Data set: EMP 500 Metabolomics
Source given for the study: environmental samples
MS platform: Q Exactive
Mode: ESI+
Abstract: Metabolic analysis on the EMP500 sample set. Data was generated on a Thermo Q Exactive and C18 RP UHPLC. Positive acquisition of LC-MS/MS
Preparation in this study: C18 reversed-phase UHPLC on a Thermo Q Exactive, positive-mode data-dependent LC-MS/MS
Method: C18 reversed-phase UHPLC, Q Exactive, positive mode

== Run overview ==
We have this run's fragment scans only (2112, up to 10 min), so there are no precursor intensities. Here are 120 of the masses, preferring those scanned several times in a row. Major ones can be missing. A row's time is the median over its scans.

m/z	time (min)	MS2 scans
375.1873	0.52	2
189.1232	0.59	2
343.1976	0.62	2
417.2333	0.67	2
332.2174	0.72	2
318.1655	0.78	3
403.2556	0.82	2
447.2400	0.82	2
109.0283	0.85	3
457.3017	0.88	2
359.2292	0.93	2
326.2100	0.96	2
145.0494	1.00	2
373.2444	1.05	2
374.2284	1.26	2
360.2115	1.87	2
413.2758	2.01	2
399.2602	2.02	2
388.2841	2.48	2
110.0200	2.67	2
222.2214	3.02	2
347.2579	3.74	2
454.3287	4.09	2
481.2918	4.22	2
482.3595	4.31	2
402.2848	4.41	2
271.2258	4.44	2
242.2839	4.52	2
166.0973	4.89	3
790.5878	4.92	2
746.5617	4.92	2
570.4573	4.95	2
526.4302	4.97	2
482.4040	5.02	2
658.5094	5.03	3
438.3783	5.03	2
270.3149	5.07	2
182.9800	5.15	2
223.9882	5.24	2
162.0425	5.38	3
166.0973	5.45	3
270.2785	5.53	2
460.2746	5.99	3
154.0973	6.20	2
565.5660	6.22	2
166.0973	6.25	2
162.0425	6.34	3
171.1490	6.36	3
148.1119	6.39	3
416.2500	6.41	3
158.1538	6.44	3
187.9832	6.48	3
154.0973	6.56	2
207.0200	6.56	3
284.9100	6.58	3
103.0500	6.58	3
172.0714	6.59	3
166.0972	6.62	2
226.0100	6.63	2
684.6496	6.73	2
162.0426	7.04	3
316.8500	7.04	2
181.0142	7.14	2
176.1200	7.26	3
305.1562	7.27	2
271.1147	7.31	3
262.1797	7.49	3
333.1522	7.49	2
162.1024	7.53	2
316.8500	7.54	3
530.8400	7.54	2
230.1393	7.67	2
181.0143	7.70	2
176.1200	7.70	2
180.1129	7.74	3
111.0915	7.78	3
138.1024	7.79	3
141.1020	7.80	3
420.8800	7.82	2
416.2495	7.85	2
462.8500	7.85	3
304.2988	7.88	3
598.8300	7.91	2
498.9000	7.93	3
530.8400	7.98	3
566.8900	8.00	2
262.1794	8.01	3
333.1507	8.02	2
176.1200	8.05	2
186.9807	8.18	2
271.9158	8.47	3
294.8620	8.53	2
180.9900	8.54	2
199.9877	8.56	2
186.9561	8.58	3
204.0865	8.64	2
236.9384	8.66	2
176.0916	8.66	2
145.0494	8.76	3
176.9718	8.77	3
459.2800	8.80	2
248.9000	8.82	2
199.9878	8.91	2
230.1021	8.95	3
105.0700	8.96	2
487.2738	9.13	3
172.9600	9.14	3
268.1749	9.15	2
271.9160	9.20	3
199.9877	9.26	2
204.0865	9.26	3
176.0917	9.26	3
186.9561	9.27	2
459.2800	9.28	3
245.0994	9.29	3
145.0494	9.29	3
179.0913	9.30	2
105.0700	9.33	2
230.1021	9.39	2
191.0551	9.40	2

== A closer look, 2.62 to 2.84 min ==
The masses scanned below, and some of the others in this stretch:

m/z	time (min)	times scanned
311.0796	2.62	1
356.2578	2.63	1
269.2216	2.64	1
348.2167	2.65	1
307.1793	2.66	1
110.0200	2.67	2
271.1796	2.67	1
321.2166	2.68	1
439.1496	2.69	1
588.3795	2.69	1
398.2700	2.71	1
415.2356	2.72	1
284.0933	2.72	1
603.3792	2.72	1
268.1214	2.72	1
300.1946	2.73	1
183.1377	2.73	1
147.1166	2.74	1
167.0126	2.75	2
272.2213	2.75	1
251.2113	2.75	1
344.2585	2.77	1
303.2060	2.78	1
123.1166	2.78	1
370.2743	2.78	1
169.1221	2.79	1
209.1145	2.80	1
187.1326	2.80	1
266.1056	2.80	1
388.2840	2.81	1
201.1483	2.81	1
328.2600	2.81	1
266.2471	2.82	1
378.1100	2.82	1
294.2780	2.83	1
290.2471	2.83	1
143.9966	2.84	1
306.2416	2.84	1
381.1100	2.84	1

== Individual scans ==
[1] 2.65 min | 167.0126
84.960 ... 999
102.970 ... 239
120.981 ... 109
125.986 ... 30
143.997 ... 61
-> Reads as inorganic or metal-containing ion.

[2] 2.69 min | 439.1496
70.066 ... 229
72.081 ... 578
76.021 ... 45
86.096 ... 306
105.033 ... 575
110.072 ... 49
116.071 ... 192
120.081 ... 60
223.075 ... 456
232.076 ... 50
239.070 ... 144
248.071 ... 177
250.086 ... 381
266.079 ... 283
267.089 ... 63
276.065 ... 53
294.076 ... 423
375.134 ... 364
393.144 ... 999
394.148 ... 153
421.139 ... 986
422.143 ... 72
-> Likely formula C23H22N2O7 ([M+H]+, ion C23H23N2O7+).
Annotated peaks: 70.066 C4H8N+; 72.081 C4H10N+; 86.096 C5H12N+; 105.033 C7H5O+; 116.071 C5H10NO2+; 120.081 C8H10N+; 223.075 C15H11O2+; 232.076 C16H10NO+; 239.070 C15H11O3+; 248.071 C16H10NO2+; 250.086 C16H12NO2+; 266.079 C13H14O6+•; 276.065 C17H10NO3+; 294.076 C17H12NO4+; 375.134 C22H19N2O4+ (loss of CH2O2 + H2O); 393.144 C22H21N2O5+ (loss of CH2O2); 421.139 C23H21N2O6+ (loss of H2O)

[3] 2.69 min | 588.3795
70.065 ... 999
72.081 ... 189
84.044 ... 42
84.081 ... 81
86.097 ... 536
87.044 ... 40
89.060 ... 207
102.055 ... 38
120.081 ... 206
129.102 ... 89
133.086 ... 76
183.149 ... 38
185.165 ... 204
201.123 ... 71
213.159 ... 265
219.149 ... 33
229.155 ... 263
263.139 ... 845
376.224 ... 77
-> Small ions: 133.086 C6H13O3+, 120.081 C8H10N+, 89.060 C4H9O2+, 86.097 C5H12N+, 84.081 C5H10N+, 72.081 C4H10N+, 70.065 C4H8N+. Commonly read as 120.081 (phenylalanine immonium), 89.060 (polyethylene glycol unit), 86.097 (leucine or isoleucine immonium), though other structures fit. Formula candidates: C36H50N3O4+ 0.25. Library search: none.

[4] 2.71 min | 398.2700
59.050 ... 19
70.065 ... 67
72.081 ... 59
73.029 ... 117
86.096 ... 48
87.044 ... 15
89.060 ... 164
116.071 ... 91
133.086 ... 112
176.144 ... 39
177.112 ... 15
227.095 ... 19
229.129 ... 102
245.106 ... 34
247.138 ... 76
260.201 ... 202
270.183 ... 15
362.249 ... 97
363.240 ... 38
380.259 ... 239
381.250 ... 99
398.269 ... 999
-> Neutral losses: H2O to 380.259, 2 H2O to 362.249. Small ions: 133.086 C6H13O3+, 116.071 C5H10NO2+, 89.060 C4H9O2+, 87.044 C4H7O2+, 86.096 C5H12N+, 73.029 C3H5O2+, 72.081 C4H10N+, 70.065 C4H8N+, 59.050 C3H7O+. Commonly read as 133.086 (polyethylene glycol unit), 89.060 (polyethylene glycol unit), 86.096 (leucine or isoleucine immonium), though other structures fit. No confident formula. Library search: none.

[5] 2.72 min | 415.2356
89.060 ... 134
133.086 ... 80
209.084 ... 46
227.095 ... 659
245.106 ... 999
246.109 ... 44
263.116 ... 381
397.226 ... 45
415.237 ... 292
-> Small ions: 133.086 C6H13O3+, 89.060 C4H9O2+. No confident formula. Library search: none.

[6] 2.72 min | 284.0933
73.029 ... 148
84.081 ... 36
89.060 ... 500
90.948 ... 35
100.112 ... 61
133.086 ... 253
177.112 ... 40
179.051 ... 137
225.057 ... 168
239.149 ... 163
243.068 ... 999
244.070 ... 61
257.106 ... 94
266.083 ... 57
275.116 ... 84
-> Likely iron adduct ion: FeC12H22NO3+.

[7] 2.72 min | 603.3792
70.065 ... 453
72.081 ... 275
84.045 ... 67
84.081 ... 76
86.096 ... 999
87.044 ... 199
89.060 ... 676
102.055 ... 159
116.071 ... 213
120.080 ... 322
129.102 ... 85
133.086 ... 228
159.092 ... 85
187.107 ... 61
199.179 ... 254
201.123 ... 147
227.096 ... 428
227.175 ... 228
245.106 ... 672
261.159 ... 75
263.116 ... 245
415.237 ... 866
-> Small ions: 159.092 C10H11N2+, 129.102 C6H13N2O+, 120.080 C8H10N+, 116.071 C5H10NO2+, 102.055 C4H8NO2+, 89.060 C4H9O2+, 87.044 C4H7O2+, 86.096 C5H12N+, 84.081 C5H10N+, 84.045 C4H6NO+, 72.081 C4H10N+, 70.065 C4H8N+. Commonly read as 120.080 (phenylalanine immonium), 89.060 (polyethylene glycol unit), 86.096 (leucine or isoleucine immonium), though other structures fit. No confident formula. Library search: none.

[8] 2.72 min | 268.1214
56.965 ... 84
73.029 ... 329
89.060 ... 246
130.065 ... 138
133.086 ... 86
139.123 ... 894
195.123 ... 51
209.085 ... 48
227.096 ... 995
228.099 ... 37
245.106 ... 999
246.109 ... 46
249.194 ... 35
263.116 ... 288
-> Reads as metal adduct ion.

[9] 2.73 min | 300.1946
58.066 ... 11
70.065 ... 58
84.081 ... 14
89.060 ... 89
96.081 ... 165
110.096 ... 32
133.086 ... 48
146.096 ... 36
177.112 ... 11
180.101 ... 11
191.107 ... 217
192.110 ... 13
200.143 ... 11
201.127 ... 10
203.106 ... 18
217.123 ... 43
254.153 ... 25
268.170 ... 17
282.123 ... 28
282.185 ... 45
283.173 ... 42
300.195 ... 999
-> Neutral losses: H2O to 282.185, C2H6O to 254.153. Small ions: 146.096 C10H12N+, 110.096 C7H12N+, 96.081 C6H10N+, 89.060 C4H9O2+, 84.081 C5H10N+, 70.065 C4H8N+, 58.066 C3H8N+. Commonly read as 89.060 (polyethylene glycol unit), 70.065 (proline immonium), though other structures fit. No confident formula. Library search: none.

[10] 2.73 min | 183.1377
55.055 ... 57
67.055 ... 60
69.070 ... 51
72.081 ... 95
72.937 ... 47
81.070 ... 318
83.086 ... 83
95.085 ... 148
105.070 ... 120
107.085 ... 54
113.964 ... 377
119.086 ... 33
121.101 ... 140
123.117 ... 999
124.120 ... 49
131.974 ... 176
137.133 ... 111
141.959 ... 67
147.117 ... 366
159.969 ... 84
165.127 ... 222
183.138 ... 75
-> Likely formula C11H18O2 ([M+H]+, ion C11H19O2+).
Structure candidates for C11H18O2 [M+H]+, most likely first: 9% CC1(C)CCCC2(C)OC(=O)CC12; 7% 6-(3-hexenyl)tetrahydro-2H-pyran-2-one, CCC=CCCC1CCCC(=O)O1; 84% none of these
Annotated peaks: 55.055 C4H7+; 67.055 C5H7+; 69.070 C5H9+; 81.070 C6H9+; 83.086 C6H11+; 95.085 C7H11+ (loss of C4H8O2); 105.070 C8H9+; 107.085 C8H11+ (loss of C3H8O2); 121.101 C9H13+ (loss of C2H6O2); 123.117 C9H15+ (loss of C2H4O2); 137.133 C10H17+ (loss of CH2O2); 147.117 C11H15+ (loss of 2 H2O); 165.127 C11H17O+ (loss of H2O); 183.138 C11H19O2+ precursor

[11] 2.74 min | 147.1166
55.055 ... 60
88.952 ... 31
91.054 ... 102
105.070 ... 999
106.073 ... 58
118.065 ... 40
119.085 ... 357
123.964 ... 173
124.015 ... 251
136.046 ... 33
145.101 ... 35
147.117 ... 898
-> Appears at about the same time as scan 10, and the two masses fit one molecule, C11H18O2, as [M+H]+ there and [M+H-2H2O]+ here. The ion is then C11H15+.
Annotated peaks: 55.055 C4H7+ (loss of C7H8); 91.054 C7H7+ (loss of C4H8); 105.070 C8H9+ (loss of C3H6); 119.085 C9H11+ (loss of C2H4); 147.117 C11H15+ precursor

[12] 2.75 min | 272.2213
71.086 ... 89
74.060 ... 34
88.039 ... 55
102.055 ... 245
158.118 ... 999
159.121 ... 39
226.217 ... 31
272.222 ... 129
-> Likely formula C15H29NO3 ([M+H]+, ion C15H30NO3+).
Annotated peaks: 71.086 C5H11+; 88.039 C3H6NO2+; 102.055 C4H8NO2+; 158.118 C8H16NO2+; 272.222 C15H30NO3+ precursor

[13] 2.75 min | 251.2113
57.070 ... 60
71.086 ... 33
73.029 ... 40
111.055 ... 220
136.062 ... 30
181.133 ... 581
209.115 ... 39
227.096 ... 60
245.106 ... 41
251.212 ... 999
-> Likely formula C15H26N2O ([M+H]+, ion C15H27N2O+).
Annotated peaks: 57.070 C4H9+; 71.086 C5H11+; 111.055 C5H7N2O+; 181.133 C10H17N2O+ (loss of C5H10); 251.212 C15H27N2O+ precursor

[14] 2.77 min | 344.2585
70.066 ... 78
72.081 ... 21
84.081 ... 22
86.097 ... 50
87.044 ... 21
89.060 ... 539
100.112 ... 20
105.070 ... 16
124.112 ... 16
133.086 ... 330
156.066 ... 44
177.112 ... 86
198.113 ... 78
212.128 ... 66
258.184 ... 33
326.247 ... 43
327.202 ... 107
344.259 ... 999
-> Small ions: 133.086 C6H13O3+, 89.060 C4H9O2+, 86.097 C5H12N+, 70.066 C4H8N+. Commonly read as 133.086 (polyethylene glycol unit), 89.060 (polyethylene glycol unit), though other structures fit. No confident formula. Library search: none.

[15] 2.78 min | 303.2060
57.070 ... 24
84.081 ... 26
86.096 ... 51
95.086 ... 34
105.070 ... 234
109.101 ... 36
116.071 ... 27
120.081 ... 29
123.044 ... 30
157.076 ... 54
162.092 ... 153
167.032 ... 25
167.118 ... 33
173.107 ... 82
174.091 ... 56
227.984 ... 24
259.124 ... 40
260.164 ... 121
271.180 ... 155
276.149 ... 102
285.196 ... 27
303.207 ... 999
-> Best ion formula, uncertain: C18H27N2O2+.
Annotated peaks: 57.070 C4H9+; 84.081 C5H10N+; 86.096 C5H12N+; 95.086 C7H11+; 105.070 C8H9+; 109.101 C8H13+; 116.071 C5H10NO2+; 120.081 C8H10N+; 123.044 C7H7O2+; 157.076 C10H9N2+; 162.092 C10H12NO+; 167.118 C9H15N2O+; 173.107 C11H13N2+; 174.091 C11H12NO+; 260.164 C16H22NO2+ (loss of C2H5N); 271.180 C17H23N2O+ (loss of CH4O); 285.196 C18H25N2O+ (loss of H2O); 303.207 C18H27N2O2+ precursor

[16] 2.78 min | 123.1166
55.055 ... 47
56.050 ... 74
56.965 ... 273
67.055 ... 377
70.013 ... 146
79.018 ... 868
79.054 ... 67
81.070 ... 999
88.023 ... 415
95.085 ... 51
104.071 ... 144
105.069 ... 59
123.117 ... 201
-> Best ion formula, uncertain: C9H15+. Much of the strong signal is not assigned to this ion.

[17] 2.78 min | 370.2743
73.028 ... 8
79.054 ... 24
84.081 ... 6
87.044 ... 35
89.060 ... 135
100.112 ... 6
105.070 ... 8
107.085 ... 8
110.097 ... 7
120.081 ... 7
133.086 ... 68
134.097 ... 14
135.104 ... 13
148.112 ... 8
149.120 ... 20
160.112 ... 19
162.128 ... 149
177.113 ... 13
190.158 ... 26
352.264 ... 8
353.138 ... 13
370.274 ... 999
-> Composition C24H36NO2+; not identified further. A better scan would help confirm this.
Structure candidates for C24H35NO2 [M+H]+, most likely first: 12% CC1(O)CC2(C)C(=O)CCC2C2CC=C3C=C(N4CCCC4)CCC3(C)C21; 11% CC12CCC3C(CC=C4CC(O)CCC43C)C1CC(=CN1CCCC1)C2=O; 4% CC12CCC(N3CCCC3)=CC1=CCC1C2CCC2(C)C(C(=O)O)CCC12 (in silico); 73% none of these
Annotated peaks: 73.028 C3H5O2+; 79.054 C6H7+; 87.044 C4H7O2+; 100.112 C6H14N+; 105.070 C8H9+; 107.085 C8H11+; 110.097 C7H12N+; 120.081 C8H10N+; 134.097 C9H12N+; 148.112 C10H14N+; 149.120 C10H15N+•; 160.112 C11H14N+; 162.128 C11H16N+; 352.264 C24H34NO+ (loss of H2O); 370.274 C24H36NO2+ precursor

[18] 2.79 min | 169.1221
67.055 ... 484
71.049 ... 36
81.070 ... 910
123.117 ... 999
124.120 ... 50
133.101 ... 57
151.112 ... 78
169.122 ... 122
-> Composition C10H17O2+; not identified further.
Annotated peaks: 67.055 C5H7+; 81.070 C6H9+ (loss of C4H8O2); 123.117 C9H15+ (loss of CH2O2); 133.101 C10H13+ (loss of 2 H2O); 151.112 C10H15O+ (loss of H2O); 169.122 C10H17O2+ precursor

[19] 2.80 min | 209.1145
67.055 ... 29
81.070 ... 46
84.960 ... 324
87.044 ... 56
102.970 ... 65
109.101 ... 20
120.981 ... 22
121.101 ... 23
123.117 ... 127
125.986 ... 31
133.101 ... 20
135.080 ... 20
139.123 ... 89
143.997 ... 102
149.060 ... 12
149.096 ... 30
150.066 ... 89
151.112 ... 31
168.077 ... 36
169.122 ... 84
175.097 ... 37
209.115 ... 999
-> Composition C10H18NaO3+; not identified further. This ion alone may not settle the call.

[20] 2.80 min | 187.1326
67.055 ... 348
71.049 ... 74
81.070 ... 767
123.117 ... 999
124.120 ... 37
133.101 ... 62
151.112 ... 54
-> Likely formula C10H18O3 ([M+H]+, ion C10H19O3+).
Annotated peaks: 67.055 C5H7+; 71.049 C4H7O+; 81.070 C6H9+; 123.117 C9H15+ (loss of CH2O2 + H2O); 133.101 C10H13+ (loss of 3 H2O); 151.112 C10H15O+ (loss of 2 H2O)

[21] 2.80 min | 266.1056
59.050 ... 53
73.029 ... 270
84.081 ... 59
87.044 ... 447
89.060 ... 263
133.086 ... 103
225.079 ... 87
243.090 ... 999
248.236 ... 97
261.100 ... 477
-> Small ions: 133.086 C6H13O3+, 89.060 C4H9O2+, 87.044 C4H7O2+, 84.081 C5H10N+, 73.029 C3H5O2+, 59.050 C3H7O+. Commonly read as 89.060 (polyethylene glycol unit), though other structures fit. No confident formula. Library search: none.

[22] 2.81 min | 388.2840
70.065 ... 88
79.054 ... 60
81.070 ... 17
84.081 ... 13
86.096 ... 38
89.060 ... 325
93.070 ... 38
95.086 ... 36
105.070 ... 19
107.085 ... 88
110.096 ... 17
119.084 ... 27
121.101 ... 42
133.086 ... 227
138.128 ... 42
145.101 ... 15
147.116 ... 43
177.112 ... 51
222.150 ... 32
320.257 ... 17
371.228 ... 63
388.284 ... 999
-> Best ion formula, uncertain: C24H38NO3+.
Annotated peaks: 70.065 C4H8N+; 79.054 C6H7+; 81.070 C6H9+; 84.081 C5H10N+; 86.096 C5H12N+; 93.070 C7H9+; 95.086 C7H11+; 105.070 C8H9+; 107.085 C8H11+; 110.096 C7H12N+; 121.101 C9H13+; 138.128 C9H16N+; 145.101 C11H13+; 147.116 C11H15+; 222.150 C13H20NO2+; 320.257 C20H34NO2+ (loss of C4H4O); 388.284 C24H38NO3+ precursor

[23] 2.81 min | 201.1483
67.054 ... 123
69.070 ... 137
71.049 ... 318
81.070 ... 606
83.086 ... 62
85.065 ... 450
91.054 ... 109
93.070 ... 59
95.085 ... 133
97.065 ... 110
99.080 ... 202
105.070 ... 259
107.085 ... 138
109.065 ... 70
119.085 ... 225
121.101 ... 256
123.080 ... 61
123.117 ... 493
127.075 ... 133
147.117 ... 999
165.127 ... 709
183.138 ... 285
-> Composition C11H21O3+; not identified further.
Annotated peaks: 67.054 C5H7+; 69.070 C5H9+; 71.049 C4H7O+; 81.070 C6H9+; 83.086 C6H11+; 85.065 C5H9O+; 91.054 C7H7+; 93.070 C7H9+; 95.085 C7H11+; 97.065 C6H9O+; 99.080 C6H11O+; 105.070 C8H9+; 107.085 C8H11+; 109.065 C7H9O+; 119.085 C9H11+; 121.101 C9H13+; 123.080 C8H11O+; 123.117 C9H15+ (loss of C2H6O3); 127.075 C7H11O2+ (loss of C4H10O); 147.117 C11H15+ (loss of 3 H2O); 165.127 C11H17O+ (loss of 2 H2O); 183.138 C11H19O2+ (loss of H2O)

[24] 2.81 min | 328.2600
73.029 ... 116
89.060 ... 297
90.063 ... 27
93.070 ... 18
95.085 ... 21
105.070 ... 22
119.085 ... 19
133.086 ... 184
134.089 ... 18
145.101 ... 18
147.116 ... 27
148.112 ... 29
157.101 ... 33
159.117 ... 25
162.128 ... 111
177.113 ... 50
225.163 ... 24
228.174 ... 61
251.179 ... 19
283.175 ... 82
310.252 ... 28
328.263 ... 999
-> Best ion formula, uncertain: C20H35NNaO+. This ion alone may not settle the call.

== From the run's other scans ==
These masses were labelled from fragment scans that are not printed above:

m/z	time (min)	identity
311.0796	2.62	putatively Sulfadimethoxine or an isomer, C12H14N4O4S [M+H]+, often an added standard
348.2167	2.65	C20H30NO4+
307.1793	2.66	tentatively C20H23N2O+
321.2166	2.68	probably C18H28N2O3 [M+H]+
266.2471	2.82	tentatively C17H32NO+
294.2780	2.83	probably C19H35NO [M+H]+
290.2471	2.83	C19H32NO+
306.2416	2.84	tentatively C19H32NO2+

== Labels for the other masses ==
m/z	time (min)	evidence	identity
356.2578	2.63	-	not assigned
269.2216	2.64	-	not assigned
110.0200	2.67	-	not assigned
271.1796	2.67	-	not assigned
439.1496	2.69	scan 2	probably C23H22N2O7 [M+H]+
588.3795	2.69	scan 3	not assigned
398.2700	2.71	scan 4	not assigned
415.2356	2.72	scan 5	not assigned
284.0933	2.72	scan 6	probably an iron adduct ion
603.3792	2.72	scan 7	not assigned
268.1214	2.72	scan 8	probably a metal adduct ion
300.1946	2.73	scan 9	not assigned
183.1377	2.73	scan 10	probably C11H18O2 [M+H]+
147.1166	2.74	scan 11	probably C11H15+
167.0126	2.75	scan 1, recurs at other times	probably an inorganic or metal-containing ion (perhaps background, or a peak's tail)
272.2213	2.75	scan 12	probably C15H29NO3 [M+H]+
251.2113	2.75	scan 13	probably C15H26N2O [M+H]+
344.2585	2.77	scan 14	not assigned
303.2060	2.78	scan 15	tentatively C18H27N2O2+
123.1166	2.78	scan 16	tentatively C9H15+ (the spectrum may be mixed)
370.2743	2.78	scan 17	probably C24H36NO2+
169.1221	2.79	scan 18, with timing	probably [M+H-H2O]+ of the molecule that gives 187.1326 (C10H18O3)
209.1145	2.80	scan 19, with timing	probably [M+Na]+ of the molecule that gives 187.1326 (C10H18O3)
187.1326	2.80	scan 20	probably C10H18O3 [M+H]+
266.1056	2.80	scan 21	not assigned
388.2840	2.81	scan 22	tentatively C24H38NO3+
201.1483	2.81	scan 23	C11H21O3+
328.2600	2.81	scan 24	tentatively C20H35NNaO+
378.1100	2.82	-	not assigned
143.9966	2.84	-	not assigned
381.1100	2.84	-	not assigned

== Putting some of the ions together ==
- At 2.80 min, 3 masses probably come from one molecule, C10H18O3: 187.1326 [M+H]+, 209.1145 [M+Na]+ and 169.1221 [M+H-H2O]+.